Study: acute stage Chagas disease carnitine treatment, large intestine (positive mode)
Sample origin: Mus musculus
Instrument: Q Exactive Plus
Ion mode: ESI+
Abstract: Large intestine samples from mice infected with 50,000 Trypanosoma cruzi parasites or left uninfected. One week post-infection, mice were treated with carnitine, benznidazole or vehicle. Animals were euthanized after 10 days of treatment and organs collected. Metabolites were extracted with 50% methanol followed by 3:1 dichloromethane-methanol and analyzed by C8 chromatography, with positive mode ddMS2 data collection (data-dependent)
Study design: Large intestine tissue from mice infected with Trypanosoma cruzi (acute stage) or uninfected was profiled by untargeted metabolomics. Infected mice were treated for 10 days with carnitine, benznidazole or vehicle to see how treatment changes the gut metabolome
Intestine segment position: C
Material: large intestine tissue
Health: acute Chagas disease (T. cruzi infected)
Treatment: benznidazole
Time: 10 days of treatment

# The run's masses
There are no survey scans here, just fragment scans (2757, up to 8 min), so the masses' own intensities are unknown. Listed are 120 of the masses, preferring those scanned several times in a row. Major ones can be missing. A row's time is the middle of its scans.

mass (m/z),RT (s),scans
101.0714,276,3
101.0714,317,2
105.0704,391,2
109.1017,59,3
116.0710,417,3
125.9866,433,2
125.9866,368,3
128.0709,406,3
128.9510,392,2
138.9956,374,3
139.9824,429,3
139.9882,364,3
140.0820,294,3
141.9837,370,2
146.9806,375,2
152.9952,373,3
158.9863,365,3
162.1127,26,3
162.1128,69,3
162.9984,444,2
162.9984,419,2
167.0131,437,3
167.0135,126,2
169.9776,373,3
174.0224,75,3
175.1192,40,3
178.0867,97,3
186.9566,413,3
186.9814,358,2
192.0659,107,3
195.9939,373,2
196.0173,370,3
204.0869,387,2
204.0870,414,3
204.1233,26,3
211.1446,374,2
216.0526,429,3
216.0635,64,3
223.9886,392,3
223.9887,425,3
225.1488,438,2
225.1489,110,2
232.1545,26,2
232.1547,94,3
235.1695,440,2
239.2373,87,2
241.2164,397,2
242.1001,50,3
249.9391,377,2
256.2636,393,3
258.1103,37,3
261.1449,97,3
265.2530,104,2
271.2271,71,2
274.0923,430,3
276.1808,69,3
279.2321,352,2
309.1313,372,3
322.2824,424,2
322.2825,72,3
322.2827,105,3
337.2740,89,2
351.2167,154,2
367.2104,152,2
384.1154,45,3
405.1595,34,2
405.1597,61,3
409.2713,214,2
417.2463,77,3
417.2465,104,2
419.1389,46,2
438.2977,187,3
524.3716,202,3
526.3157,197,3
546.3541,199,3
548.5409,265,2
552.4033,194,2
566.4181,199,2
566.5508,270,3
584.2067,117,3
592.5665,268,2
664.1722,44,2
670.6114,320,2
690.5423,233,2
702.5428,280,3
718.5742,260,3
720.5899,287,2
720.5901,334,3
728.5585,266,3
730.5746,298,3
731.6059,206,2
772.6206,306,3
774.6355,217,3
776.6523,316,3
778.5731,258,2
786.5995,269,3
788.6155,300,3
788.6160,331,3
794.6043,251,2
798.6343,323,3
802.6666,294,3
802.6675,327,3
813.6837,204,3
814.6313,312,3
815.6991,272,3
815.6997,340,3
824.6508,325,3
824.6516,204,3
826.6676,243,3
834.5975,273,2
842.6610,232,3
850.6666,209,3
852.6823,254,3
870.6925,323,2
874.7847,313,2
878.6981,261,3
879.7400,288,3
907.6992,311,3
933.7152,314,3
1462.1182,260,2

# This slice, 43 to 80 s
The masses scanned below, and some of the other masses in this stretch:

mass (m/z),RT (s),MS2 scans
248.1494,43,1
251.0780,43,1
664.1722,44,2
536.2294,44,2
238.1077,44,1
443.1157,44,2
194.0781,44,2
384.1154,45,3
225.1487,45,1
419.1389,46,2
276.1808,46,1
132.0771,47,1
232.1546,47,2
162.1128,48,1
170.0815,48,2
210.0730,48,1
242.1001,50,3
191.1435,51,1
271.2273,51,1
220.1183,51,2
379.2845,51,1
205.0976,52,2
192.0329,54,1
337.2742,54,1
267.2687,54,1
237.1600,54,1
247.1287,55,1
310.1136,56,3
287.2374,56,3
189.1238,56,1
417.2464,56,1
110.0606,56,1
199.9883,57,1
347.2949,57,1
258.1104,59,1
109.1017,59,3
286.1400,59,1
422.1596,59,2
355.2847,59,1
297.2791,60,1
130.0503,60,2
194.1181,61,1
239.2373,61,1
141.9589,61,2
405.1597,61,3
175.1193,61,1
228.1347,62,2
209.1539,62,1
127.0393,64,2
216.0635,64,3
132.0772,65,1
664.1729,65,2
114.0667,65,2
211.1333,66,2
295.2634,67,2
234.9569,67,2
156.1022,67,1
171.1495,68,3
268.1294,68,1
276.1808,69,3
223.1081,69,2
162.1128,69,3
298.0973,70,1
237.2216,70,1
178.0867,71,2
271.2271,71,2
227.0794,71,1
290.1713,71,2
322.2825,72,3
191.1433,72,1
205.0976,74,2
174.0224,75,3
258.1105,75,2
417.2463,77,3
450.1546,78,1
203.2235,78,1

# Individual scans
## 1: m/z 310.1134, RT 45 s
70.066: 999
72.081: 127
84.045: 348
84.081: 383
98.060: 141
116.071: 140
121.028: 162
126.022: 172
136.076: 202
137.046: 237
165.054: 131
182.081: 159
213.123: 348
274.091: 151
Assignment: Tentatively N-acetylneuraminate, CC(=O)NC1C(O)CC(O)(C(=O)O)OC1C(O)C(O)CO (C11H19NO9, [M+H]+). Confidence 0.64.
Ranked candidates for C11H19NO9 [M+H]+:
- N-acetylneuraminate, CC(=O)NC1C(O)CC(O)(C(=O)O)OC1C(O)C(O)CO: 64%
- Aceneuramic acid, CC(=O)NC(C(O)CC(=O)C(=O)O)C(O)C(O)C(O)CO: 9%
- none of these: 27%
Peaks:
- 70.066 C4H8N+
- 72.081 C4H10N+
- 84.045 C4H6NO+
- 84.081 C5H10N+
- 98.060 C5H8NO+
- 116.071 C5H10NO2+
- 121.028 C7H5O2+
- 136.076 C8H10NO+
- 165.054 C9H9O3+
- 182.081 C9H12NO3+
- 274.091 C11H16NO7+

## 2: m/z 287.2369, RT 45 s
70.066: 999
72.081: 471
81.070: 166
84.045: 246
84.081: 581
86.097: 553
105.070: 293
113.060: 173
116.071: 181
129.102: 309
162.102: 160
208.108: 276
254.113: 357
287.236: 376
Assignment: Low-mass fragments fit 105.070 C8H9+, 86.097 C5H12N+, 84.081 C5H10N+, 84.045 C4H6NO+, 81.070 C6H9+, 72.081 C4H10N+, 70.066 C4H8N+. Often a marker: 86.097 (leucine or isoleucine immonium), 84.081 (lysine or pipecolate immonium), 84.045 (glutamate or glutamine fragment); isomers are possible.

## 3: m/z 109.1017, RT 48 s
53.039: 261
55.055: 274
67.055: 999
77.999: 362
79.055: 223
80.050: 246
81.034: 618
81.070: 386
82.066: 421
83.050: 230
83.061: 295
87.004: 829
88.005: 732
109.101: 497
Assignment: Ion formula C8H13+; adduct and structure open. Possibly formed in the source. Some main peaks are unassigned, so the spectrum may be mixed.

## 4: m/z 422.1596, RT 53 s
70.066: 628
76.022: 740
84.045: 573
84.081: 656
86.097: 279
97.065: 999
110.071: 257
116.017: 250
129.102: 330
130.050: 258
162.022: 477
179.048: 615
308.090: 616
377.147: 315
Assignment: C16H28N3O8S+; most likely C16H27N3O8S as [M+H]+. No structure assigned. Confidence 0.80. Likely class: Carboxylic acids and derivatives.
Ranked candidates for C16H27N3O8S [M+H]+:
- CCC(O)C(CC=O)SCC(NC(=O)CCC(N)C(=O)O)C(=O)NCC(=O)O (in silico): 13%
- none of these: 87%
Peaks:
- 70.066 C4H8N+
- 76.022 C2H6NS+
- 84.045 C4H6NO+
- 84.081 C5H10N+
- 86.097 C5H12N+
- 97.065 C6H9O+
- 110.071 C5H8N3+
- 116.017 C4H6NOS+
- 129.102 C6H13N2O+
- 130.050 C5H8NO3+
- 162.022 C5H8NO3S+
- 308.090 C13H14N3O6+

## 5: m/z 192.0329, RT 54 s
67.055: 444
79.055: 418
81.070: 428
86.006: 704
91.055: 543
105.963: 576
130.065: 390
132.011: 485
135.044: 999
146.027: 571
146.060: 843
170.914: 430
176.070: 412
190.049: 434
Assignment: Tentative composition C6H10NO4S+. Some main peaks are unassigned, so the spectrum may be mixed.

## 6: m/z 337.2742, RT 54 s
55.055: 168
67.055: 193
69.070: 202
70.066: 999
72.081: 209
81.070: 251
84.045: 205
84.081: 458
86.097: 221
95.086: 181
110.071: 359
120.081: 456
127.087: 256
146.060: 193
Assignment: Low-mass fragments fit 120.081 C8H10N+, 110.071 C5H8N3+, 95.086 C7H11+, 86.097 C5H12N+, 84.081 C5H10N+, 84.045 C4H6NO+, 81.070 C6H9+, 72.081 C4H10N+, 70.066 C4H8N+, 69.070 C5H9+, 67.055 C5H7+, 55.055 C4H7+. Often a marker: 120.081 (phenylalanine immonium), 110.071 (histidine immonium), 86.097 (leucine or isoleucine immonium); isomers are possible.

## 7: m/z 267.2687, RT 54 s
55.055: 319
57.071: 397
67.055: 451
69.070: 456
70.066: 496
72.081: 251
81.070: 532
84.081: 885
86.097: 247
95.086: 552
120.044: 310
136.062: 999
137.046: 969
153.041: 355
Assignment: Low-mass fragments fit 95.086 C7H11+, 81.070 C6H9+, 69.070 C5H9+, 67.055 C5H7+, 57.071 C4H9+, 55.055 C4H7+.

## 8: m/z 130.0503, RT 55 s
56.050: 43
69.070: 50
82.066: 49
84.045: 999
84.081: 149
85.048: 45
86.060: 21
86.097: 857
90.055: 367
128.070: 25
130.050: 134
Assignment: Likely Pyroglutamic acid, O=C1CCC(C(=O)O)N1 or a close isomer (C5H7NO3, [M+H]+). Confidence 0.76. Likely class: Carboxylic acids and derivatives.
Ranked candidates for C5H7NO3 [M+H]+:
- Pyroglutamic acid, O=C1CCC(C(=O)O)N1: 38%
- 4-hydroxy-2,3-dihydro-1H-pyrrole-2-carboxylic acid, O=C(O)C1CC(O)=CN1: 3%
- none of these: 59%
Peaks:
- 56.050 C3H6N+
- 84.045 C4H6NO+
- 130.050 C5H8NO3+ (precursor)

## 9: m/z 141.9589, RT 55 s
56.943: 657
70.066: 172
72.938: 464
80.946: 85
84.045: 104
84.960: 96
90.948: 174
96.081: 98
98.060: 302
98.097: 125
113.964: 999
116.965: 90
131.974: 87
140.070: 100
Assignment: Likely iron adduct ion: FeC3H4NO2+. Confidence 0.97.

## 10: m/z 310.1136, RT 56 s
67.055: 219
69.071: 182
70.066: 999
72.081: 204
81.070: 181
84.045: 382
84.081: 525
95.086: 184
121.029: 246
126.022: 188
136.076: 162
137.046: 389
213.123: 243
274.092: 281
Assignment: Tentatively N-acetylneuraminate, CC(=O)NC1C(O)CC(O)(C(=O)O)OC1C(O)C(O)CO (C11H19NO9, [M+H]+). Confidence 0.65.
Ranked candidates for C11H19NO9 [M+H]+:
- N-acetylneuraminate, CC(=O)NC1C(O)CC(O)(C(=O)O)OC1C(O)C(O)CO: 65%
- Aceneuramic acid, CC(=O)NC(C(O)CC(=O)C(=O)O)C(O)C(O)C(O)CO: 9%
- none of these: 26%
Peaks:
- 67.055 C5H7+
- 69.071 C5H9+
- 70.066 C4H8N+
- 72.081 C4H10N+
- 81.070 C6H9+
- 84.045 C4H6NO+
- 84.081 C5H10N+
- 95.086 C7H11+
- 121.029 C7H5O2+
- 136.076 C8H10NO+
- 274.092 C11H16NO7+

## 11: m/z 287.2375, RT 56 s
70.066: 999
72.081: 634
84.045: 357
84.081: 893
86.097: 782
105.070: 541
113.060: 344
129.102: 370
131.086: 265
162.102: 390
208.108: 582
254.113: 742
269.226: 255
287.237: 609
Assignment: Precursor loses H2O to 269.226. Low-mass fragments fit 131.086 C10H11+, 105.070 C8H9+, 86.097 C5H12N+, 84.081 C5H10N+, 84.045 C4H6NO+, 72.081 C4H10N+, 70.066 C4H8N+. Often a marker: 86.097 (leucine or isoleucine immonium), 84.081 (lysine or pipecolate immonium), 84.045 (glutamate or glutamine fragment); isomers are possible.

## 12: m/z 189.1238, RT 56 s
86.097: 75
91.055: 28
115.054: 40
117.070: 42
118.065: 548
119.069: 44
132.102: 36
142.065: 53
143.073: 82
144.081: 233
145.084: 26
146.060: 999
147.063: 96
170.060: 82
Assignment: C8H17N2O3+; most likely C8H16N2O3 as [M+H]+. No structure assigned. Some main peaks are unassigned, so the spectrum may be mixed.

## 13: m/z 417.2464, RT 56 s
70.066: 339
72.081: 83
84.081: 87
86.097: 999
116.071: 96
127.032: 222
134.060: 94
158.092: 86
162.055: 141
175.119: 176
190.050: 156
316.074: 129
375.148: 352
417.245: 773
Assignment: C17H33N6O6+; most likely C17H32N6O6 as [M+H]+. No structure assigned. Confidence 0.75.
Peaks:
- 70.066 C4H8N+
- 72.081 C4H10N+
- 84.081 C5H10N+
- 86.097 C5H12N+
- 116.071 C5H10NO2+
- 134.060 C8H8NO+
- 158.092 C6H12N3O2+
- 162.055 C9H8NO2+
- 175.119 C6H15N4O2+
- 190.050 C10H8NO3+
- 417.245 C17H33N6O6+ (precursor)

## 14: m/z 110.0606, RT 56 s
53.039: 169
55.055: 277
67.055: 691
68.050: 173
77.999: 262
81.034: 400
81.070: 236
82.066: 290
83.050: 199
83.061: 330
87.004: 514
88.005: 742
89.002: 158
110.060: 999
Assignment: Tentative composition C6H8NO+. Another ion of the same compound would help confirm this.

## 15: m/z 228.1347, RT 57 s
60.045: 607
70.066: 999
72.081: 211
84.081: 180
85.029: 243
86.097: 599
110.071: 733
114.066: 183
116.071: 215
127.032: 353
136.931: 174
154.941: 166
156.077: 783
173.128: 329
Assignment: Tentative composition C10H18N3O3+. Another ion of the same compound would help confirm this. Confidence 0.90.
Peaks:
- 60.045 C2H6NO+
- 70.066 C4H8N+
- 72.081 C4H10N+
- 84.081 C5H10N+
- 85.029 C4H5O2+
- 86.097 C5H12N+
- 110.071 C5H8N3+
- 114.066 C4H8N3O+
- 116.071 C5H10NO2+
- 156.077 C6H10N3O2+
- 173.128 C8H17N2O2+

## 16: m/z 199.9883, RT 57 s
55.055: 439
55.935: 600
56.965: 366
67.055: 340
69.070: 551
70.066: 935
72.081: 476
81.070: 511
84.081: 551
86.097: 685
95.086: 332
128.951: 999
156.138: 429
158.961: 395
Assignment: Likely inorganic or metal-containing ion. A better scan would help confirm this. Confidence 0.78.

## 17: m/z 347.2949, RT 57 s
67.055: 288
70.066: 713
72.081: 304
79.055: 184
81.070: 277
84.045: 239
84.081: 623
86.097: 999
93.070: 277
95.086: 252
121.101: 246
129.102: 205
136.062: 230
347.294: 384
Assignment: Low-mass fragments fit 121.101 C9H13+, 95.086 C7H11+, 93.070 C7H9+, 86.097 C5H12N+, 84.081 C5H10N+, 84.045 C4H6NO+, 81.070 C6H9+, 79.055 C6H7+, 72.081 C4H10N+, 70.066 C4H8N+, 67.055 C5H7+. Often a marker: 86.097 (leucine or isoleucine immonium), 84.081 (lysine or pipecolate immonium), 84.045 (glutamate or glutamine fragment); isomers are possible.

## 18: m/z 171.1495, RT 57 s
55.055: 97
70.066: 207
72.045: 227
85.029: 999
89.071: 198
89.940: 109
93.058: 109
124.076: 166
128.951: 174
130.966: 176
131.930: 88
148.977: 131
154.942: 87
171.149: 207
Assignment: Tentative composition C9H19N2O+. A better scan would help confirm this. Some main peaks are unassigned, so the spectrum may be mixed.

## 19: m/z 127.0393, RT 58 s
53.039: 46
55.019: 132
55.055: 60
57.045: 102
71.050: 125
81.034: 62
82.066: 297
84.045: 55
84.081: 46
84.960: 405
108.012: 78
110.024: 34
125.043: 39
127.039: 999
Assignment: Precursor loses CH2O2 to 81.034, C2H2O3 to 53.039. Low-mass fragments fit 81.034 C5H5O+, 71.050 C4H7O+, 57.045 C2H5N2+, 55.055 C4H7+, 55.019 C3H3O+, 53.039 C4H5+.

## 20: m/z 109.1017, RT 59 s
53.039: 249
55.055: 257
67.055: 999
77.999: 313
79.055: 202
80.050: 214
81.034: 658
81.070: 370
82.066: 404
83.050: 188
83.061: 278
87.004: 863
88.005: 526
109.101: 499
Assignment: Ion formula C8H13+; adduct and structure open. A better scan would help confirm this. Some main peaks are unassigned, so the spectrum may be mixed.

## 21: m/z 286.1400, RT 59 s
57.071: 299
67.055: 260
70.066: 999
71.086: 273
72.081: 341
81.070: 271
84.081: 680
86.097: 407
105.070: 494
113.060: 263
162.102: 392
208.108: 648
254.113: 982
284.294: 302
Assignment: Tentative composition C12H20N3O5+. Another ion of the same compound would help confirm this. Confidence 0.90.
Peaks:
- 57.071 C4H9+
- 67.055 C5H7+
- 70.066 C4H8N+
- 71.086 C5H11+
- 72.081 C4H10N+
- 81.070 C6H9+
- 84.081 C5H10N+
- 86.097 C5H12N+
- 105.070 C8H9+
- 113.060 C6H9O2+
- 162.102 C9H12N3+
- 208.108 C10H14N3O2+
- 254.113 C11H16N3O4+

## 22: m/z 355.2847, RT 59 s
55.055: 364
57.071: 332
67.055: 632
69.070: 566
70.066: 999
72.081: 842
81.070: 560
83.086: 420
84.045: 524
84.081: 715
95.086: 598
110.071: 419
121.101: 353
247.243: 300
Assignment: Low-mass fragments fit 121.101 C9H13+, 110.071 C5H8N3+, 95.086 C7H11+, 84.081 C5H10N+, 84.045 C4H6NO+, 83.086 C6H11+, 81.070 C6H9+, 72.081 C4H10N+, 70.066 C4H8N+, 69.070 C5H9+, 67.055 C5H7+, 57.071 C4H9+, 55.055 C4H7+. Often a marker: 110.071 (histidine immonium), 84.081 (lysine or pipecolate immonium), 84.045 (glutamate or glutamine fragment); isomers are possible.

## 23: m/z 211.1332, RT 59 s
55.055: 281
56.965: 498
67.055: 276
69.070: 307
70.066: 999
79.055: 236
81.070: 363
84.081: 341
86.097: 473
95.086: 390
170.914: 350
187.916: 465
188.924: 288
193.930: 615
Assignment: Low-mass fragments fit 95.086 C7H11+, 86.097 C5H12N+, 81.070 C6H9+, 79.055 C6H7+, 69.070 C5H9+, 67.055 C5H7+, 55.055 C4H7+. Often a marker: 86.097 (leucine or isoleucine immonium); isomers are possible.

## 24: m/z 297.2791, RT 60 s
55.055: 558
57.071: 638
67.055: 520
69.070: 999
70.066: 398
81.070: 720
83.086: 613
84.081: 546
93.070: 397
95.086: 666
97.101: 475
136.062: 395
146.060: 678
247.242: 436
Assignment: Low-mass fragments fit 97.101 C7H13+, 95.086 C7H11+, 93.070 C7H9+, 84.081 C5H10N+, 83.086 C6H11+, 81.070 C6H9+, 70.066 C4H8N+, 69.070 C5H9+, 67.055 C5H7+, 57.071 C4H9+, 55.055 C4H7+. Often a marker: 84.081 (lysine or pipecolate immonium), 70.066 (proline immonium); isomers are possible.

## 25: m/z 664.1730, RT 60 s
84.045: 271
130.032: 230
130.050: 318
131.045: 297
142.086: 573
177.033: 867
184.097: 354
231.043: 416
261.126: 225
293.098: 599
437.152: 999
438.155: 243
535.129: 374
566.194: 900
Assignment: Precursor loses C5H7NO3 to 535.129. Low-mass fragments fit 130.050 C5H8NO3+, 84.045 C4H6NO+. Often a marker: 84.045 (glutamate or glutamine fragment); isomers are possible.

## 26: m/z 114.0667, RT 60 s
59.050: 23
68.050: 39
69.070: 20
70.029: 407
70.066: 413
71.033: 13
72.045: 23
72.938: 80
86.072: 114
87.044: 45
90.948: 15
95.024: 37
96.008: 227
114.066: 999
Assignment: Tentative composition C4H8N3O+.

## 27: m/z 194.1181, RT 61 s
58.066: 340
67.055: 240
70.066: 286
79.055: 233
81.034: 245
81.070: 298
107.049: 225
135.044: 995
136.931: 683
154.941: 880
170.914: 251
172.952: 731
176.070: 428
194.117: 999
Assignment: C11H16NO2+; most likely C11H15NO2 as [M+H]+. No structure assigned. Confidence 0.82.
Peaks:
- 58.066 C3H8N+
- 67.055 C5H7+
- 70.066 C4H8N+
- 79.055 C6H7+
- 81.034 C5H5O+
- 81.070 C6H9+
- 107.049 C7H7O+
- 135.044 C8H7O2+
- 194.117 C11H16NO2+ (precursor)

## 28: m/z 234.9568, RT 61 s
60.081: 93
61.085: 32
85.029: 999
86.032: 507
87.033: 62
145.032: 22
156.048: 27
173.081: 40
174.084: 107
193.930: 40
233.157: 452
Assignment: Likely inorganic or metal-containing ion. A better scan would help confirm this. Confidence 0.78.

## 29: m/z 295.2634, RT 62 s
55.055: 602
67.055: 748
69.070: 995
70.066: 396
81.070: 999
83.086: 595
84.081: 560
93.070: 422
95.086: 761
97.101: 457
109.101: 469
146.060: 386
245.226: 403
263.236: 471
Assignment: Low-mass fragments fit 109.101 C8H13+, 97.101 C7H13+, 95.086 C7H11+, 93.070 C7H9+, 84.081 C5H10N+, 83.086 C6H11+, 81.070 C6H9+, 70.066 C4H8N+, 69.070 C5H9+, 67.055 C5H7+, 55.055 C4H7+. Often a marker: 84.081 (lysine or pipecolate immonium), 70.066 (proline immonium); isomers are possible.

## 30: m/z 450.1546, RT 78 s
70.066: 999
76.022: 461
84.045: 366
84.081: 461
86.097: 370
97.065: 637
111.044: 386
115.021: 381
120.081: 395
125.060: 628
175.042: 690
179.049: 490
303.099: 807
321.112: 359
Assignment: Precursor loses C5H7NO3 to 321.112. Low-mass fragments fit 120.081 C8H10N+, 97.065 C6H9O+, 86.097 C5H12N+, 84.081 C5H10N+, 84.045 C4H6NO+, 70.066 C4H8N+. Often a marker: 120.081 (phenylalanine immonium), 86.097 (leucine or isoleucine immonium), 84.081 (lysine or pipecolate immonium); isomers are possible. Tentative formulas, best first: C17H28N3O9S+, score 0.22.

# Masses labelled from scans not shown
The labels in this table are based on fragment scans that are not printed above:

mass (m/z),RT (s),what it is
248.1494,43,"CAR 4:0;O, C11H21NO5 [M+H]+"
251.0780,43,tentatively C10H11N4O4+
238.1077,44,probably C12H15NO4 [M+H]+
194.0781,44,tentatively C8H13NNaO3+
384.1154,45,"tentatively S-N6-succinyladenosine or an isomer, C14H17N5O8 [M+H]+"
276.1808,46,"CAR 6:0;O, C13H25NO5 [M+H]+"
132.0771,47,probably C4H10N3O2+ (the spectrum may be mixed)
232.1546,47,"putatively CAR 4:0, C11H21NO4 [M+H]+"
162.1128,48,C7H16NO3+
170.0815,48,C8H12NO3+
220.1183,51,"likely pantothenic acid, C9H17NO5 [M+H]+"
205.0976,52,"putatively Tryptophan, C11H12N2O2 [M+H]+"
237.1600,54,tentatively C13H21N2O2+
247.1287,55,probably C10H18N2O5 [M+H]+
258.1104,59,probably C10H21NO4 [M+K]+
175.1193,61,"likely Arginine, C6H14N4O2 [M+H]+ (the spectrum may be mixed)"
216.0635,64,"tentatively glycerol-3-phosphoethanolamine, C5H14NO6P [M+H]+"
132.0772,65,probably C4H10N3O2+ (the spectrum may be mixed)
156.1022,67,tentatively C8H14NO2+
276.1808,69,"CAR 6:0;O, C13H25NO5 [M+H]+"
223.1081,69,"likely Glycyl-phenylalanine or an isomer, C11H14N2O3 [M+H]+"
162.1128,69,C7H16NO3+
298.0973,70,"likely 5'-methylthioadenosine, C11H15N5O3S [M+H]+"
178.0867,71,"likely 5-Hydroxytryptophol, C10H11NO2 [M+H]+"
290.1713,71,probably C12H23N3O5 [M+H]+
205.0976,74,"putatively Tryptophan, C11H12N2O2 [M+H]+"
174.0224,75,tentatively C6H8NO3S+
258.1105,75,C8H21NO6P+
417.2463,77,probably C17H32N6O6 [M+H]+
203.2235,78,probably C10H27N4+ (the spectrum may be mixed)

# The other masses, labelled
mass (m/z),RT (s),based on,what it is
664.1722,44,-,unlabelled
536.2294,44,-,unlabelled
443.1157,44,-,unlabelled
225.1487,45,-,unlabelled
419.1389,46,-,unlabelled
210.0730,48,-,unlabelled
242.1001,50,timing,probably [M+Na]+ of the molecule that gives 220.1183 (likely pantothenic acid)
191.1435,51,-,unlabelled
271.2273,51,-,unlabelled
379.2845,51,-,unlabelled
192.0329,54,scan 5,tentatively C6H10NO4S+ (the spectrum may be mixed)
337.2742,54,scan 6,unlabelled
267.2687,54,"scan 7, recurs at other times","unlabelled (perhaps background, or a peak's tail)"
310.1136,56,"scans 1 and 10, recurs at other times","tentatively N-acetylneuraminate, C11H19NO9 [M+H]+ (perhaps background, or a peak's tail)"
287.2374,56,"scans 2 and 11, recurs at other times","unlabelled (perhaps background, or a peak's tail)"
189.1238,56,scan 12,probably C8H16N2O3 [M+H]+ (the spectrum may be mixed)
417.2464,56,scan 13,probably C17H32N6O6 [M+H]+
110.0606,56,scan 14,tentatively C6H8NO+
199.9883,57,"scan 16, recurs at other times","probably an inorganic or metal-containing ion (perhaps background, or a peak's tail)"
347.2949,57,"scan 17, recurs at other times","unlabelled (perhaps background, or a peak's tail)"
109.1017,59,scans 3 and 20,probably C8H13+ (the spectrum may be mixed)
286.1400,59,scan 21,tentatively C12H20N3O5+
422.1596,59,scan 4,probably C16H27N3O8S [M+H]+
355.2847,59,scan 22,unlabelled
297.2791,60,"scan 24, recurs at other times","unlabelled (perhaps background, or a peak's tail)"
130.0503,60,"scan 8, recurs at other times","likely Pyroglutamic acid or an isomer, C5H7NO3 [M+H]+ (perhaps background, or a peak's tail)"
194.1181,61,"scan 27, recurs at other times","probably C11H15NO2 [M+H]+ (perhaps background, or a peak's tail)"
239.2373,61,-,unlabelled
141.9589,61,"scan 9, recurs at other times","probably an iron adduct ion (perhaps background, or a peak's tail)"
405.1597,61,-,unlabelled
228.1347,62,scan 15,tentatively C10H18N3O3+
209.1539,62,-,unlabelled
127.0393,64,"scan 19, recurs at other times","unlabelled (perhaps background, or a peak's tail)"
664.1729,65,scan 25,unlabelled
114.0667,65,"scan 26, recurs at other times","tentatively C4H8N3O+ (perhaps background, or a peak's tail)"
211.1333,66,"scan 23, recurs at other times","unlabelled (perhaps background, or a peak's tail)"
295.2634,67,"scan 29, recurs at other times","unlabelled (perhaps background, or a peak's tail)"
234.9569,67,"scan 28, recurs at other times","probably an inorganic or metal-containing ion (perhaps background, or a peak's tail)"
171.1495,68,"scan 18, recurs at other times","tentatively C9H19N2O+ (the spectrum may be mixed) (perhaps background, or a peak's tail)"
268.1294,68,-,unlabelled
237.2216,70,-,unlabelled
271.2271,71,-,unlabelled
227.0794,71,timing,probably [M+Na]+ of the molecule that gives 205.0976 (putatively Tryptophan)
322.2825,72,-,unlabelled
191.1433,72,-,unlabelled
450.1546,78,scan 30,unlabelled

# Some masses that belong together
- At 51 s, 2 masses probably come from one molecule, likely pantothenic acid (C9H17NO5): 220.1183 [M+H]+ and 242.1001 [M+Na]+.
- At 74 s, 2 masses probably come from one molecule, putatively Tryptophan (C11H12N2O2): 205.0976 [M+H]+ and 227.0794 [M+Na]+.